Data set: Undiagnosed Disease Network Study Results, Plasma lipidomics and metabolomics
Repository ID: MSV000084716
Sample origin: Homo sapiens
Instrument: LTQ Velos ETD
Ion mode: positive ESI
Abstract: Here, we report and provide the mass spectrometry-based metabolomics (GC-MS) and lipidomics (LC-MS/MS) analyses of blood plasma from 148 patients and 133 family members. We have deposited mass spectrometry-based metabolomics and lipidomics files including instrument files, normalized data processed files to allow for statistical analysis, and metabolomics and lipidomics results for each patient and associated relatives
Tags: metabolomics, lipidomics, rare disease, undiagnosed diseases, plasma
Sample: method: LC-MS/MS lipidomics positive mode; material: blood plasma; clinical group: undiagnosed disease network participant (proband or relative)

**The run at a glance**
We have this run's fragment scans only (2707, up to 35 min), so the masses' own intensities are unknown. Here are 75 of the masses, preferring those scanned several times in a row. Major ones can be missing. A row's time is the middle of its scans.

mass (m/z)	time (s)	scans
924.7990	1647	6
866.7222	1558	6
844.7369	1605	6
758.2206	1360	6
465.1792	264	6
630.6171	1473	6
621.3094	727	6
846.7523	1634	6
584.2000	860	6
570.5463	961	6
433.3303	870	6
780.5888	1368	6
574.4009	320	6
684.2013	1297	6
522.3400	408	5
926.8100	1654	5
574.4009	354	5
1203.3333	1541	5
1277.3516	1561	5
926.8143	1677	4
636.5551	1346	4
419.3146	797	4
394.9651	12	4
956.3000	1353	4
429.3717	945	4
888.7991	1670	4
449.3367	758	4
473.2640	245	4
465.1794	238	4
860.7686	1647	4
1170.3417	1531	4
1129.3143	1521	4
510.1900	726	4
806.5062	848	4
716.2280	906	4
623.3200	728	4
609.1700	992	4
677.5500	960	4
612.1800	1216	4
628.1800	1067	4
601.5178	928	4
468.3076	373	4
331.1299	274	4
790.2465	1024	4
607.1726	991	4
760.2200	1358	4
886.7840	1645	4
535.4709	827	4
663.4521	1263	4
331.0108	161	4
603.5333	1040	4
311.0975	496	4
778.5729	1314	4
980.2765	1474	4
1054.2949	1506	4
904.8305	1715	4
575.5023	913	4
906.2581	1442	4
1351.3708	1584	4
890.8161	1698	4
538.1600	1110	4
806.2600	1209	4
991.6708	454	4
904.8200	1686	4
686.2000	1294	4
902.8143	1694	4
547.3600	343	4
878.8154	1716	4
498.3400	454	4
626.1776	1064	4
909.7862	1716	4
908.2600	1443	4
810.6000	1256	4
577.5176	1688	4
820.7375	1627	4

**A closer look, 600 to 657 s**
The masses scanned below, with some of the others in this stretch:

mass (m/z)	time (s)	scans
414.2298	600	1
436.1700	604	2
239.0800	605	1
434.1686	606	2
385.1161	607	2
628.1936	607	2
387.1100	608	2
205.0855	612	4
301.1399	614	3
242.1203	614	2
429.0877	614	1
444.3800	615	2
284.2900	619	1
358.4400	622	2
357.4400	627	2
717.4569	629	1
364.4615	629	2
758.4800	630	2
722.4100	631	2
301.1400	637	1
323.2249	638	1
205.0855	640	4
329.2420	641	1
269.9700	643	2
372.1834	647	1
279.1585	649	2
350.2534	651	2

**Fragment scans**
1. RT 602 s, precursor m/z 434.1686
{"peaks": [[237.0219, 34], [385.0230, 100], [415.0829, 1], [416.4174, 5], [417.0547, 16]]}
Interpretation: Best ion formula, uncertain: C22H26F2N3O2S+. This scan alone may not settle the call. Some main peaks are unassigned, so the spectrum may be mixed.

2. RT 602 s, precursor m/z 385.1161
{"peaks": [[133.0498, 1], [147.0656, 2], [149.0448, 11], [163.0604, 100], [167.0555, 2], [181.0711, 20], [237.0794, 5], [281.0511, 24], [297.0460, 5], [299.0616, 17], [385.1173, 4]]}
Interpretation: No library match. No confident formula. Low-mass fragments fit 163.0604 C6H11O5+, 149.0448 C5H9O5+. Commonly read as 163.0604 (hexose oxonium), though other structures fit.

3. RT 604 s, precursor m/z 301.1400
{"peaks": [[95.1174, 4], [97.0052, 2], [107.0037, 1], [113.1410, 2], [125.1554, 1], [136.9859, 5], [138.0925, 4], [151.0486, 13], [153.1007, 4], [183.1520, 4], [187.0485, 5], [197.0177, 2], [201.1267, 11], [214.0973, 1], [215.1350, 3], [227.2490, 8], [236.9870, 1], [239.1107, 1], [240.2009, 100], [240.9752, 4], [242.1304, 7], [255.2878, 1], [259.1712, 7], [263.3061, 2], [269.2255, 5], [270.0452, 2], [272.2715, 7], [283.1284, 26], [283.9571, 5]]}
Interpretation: Best ion formula, uncertain: C16H22NaO4+. This scan alone may not settle the call. Some main peaks are unassigned, so the spectrum may be mixed.

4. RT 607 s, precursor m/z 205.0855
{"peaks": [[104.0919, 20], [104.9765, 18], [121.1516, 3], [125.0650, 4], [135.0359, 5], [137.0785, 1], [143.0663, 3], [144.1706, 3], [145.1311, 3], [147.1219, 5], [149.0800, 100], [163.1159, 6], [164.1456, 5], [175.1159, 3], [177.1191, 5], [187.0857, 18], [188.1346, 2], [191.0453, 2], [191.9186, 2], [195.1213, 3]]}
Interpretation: Best ion formula, uncertain: C12H13O3+. This scan alone may not settle the call. Some main peaks are unassigned, so the spectrum may be mixed.

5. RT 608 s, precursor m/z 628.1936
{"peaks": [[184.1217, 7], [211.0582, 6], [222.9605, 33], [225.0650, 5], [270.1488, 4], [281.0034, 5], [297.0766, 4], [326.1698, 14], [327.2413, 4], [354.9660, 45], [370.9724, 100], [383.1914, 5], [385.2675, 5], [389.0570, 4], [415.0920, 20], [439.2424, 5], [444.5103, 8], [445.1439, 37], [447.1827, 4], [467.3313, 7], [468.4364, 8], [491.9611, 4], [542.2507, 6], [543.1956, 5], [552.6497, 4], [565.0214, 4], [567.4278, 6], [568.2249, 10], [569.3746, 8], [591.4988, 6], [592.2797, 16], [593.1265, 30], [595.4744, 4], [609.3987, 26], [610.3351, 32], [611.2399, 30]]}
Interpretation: Reads as siloxane background ion. This scan alone may not settle the call.

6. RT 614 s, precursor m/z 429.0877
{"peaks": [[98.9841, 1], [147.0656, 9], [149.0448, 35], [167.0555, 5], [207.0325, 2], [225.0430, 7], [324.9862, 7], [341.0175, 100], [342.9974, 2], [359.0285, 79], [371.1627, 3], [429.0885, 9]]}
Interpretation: Reads as siloxane background ion.

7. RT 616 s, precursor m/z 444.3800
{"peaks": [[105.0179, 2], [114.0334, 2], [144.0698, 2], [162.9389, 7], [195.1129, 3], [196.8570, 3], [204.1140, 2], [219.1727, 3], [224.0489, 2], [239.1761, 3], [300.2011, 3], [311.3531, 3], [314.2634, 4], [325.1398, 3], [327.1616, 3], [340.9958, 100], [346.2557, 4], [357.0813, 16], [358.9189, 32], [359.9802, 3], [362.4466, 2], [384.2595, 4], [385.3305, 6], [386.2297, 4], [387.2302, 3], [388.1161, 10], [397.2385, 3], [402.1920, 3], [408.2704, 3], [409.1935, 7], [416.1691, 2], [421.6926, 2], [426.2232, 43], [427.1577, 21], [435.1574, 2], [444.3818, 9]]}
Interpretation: Reads as siloxane background ion. This scan alone may not settle the call.

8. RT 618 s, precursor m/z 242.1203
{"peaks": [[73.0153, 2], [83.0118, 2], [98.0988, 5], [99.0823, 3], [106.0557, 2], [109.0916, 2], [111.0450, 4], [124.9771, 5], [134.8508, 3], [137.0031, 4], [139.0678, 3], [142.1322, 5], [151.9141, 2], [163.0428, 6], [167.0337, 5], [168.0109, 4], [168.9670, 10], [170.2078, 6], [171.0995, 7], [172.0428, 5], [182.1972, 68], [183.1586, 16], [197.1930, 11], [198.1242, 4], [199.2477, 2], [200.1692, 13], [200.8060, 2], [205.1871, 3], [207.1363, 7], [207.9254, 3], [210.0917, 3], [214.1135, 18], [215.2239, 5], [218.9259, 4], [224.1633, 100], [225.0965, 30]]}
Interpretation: Best ion formula, uncertain: C12H20NO2S+. This scan alone may not settle the call. Some main peaks are unassigned, so the spectrum may be mixed.

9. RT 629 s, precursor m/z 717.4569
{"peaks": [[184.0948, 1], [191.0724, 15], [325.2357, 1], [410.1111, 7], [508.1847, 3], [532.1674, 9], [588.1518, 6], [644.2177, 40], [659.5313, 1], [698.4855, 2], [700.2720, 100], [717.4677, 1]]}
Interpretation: Best ion formula, uncertain: C42H61N4O6+. This scan alone may not settle the call. Some main peaks are unassigned, so the spectrum may be mixed.

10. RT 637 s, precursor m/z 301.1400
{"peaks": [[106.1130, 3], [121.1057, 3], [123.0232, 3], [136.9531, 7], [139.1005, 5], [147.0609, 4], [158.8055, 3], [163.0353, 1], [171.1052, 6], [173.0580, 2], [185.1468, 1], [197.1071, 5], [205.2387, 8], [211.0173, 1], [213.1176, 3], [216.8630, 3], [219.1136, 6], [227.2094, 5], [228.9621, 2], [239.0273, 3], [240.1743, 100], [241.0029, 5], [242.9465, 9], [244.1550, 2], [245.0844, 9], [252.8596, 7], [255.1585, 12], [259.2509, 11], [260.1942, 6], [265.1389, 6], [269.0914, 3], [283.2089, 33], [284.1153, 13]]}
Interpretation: Best ion formula, uncertain: C16H22NaO4+. This scan alone may not settle the call. Some main peaks are unassigned, so the spectrum may be mixed.

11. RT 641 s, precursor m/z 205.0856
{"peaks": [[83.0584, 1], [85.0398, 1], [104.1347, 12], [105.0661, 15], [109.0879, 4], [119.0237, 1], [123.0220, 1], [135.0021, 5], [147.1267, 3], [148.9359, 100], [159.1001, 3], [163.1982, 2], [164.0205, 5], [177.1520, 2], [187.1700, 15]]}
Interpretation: Best ion formula, uncertain: C12H13O3+. This scan alone may not settle the call. Some main peaks are unassigned, so the spectrum may be mixed.

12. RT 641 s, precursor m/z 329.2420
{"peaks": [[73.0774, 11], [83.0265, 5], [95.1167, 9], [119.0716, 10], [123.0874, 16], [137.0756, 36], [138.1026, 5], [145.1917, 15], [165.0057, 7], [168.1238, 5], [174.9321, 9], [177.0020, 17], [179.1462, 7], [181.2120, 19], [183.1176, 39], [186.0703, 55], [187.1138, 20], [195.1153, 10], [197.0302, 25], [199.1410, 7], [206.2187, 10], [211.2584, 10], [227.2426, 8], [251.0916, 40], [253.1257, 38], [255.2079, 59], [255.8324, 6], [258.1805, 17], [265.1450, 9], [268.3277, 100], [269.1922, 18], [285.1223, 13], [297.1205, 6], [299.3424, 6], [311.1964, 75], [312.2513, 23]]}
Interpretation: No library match. No confident formula. Low-mass fragments fit 168.1238 C7H14N5+, 138.1026 C7H12N3+.

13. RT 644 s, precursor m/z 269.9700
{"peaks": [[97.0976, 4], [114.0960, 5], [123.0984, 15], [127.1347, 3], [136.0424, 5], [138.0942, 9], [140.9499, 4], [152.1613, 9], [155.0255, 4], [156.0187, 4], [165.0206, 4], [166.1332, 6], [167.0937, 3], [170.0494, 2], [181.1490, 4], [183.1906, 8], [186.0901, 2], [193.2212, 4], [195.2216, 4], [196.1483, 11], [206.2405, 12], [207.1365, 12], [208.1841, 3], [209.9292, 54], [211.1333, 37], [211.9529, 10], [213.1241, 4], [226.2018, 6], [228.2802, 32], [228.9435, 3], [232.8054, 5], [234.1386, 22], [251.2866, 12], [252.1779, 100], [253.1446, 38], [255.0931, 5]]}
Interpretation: Reads as inorganic or metal-containing ion. This scan alone may not settle the call.

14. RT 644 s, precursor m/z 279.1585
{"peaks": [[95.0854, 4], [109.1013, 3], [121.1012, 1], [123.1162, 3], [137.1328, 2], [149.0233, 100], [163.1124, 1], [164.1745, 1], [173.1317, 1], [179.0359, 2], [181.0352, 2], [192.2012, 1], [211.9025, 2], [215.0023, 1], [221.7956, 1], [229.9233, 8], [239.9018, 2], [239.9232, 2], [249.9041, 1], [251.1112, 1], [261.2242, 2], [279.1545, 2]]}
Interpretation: [M+H]+ of C16H22O4; a weak lead is Dibutyl phthalate, CCCCOC(=O)c1ccccc1C(=O)OCCCC or something close to it.
Fragment ions:
- 149.0233 C8H5O3+ (loss of C8H18O)

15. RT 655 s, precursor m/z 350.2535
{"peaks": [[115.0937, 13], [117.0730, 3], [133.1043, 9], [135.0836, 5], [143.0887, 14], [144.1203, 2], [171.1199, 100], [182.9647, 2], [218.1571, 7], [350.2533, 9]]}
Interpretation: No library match. Candidate ion formulas, none certain: C18H40NOS2+ 0.14.

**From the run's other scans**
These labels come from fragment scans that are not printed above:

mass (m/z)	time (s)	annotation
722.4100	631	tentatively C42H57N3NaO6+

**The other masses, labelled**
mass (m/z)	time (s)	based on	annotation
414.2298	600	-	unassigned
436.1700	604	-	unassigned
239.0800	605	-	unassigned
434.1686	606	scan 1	tentatively C22H26F2N3O2S+ (the spectrum may be mixed)
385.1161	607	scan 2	unassigned
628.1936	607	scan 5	probably a siloxane background ion
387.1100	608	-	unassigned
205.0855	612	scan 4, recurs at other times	tentatively C12H13O3+ (the spectrum may be mixed) (perhaps background, or a peak's tail)
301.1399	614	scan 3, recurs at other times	tentatively C16H22NaO4+ (the spectrum may be mixed) (perhaps background, or a peak's tail)
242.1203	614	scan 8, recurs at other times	tentatively C12H20NO2S+ (the spectrum may be mixed) (perhaps background, or a peak's tail)
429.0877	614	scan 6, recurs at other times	probably a siloxane background ion (perhaps background, or a peak's tail)
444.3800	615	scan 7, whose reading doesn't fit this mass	unassigned
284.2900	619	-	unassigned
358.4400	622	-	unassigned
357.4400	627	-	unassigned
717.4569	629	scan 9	tentatively C42H61N4O6+ (the spectrum may be mixed)
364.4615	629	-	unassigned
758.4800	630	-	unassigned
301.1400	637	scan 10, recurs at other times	tentatively C16H22NaO4+ (the spectrum may be mixed) (perhaps background, or a peak's tail)
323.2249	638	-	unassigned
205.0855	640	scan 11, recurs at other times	tentatively C12H13O3+ (the spectrum may be mixed) (perhaps background, or a peak's tail)
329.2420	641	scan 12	unassigned
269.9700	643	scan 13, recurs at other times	probably an inorganic or metal-containing ion (perhaps background, or a peak's tail)
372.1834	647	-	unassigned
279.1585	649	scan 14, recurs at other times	tentatively Dibutyl phthalate or an isomer, C16H22O4 [M+H]+, usually a lab contaminant (perhaps background, or a peak's tail)
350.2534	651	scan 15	unassigned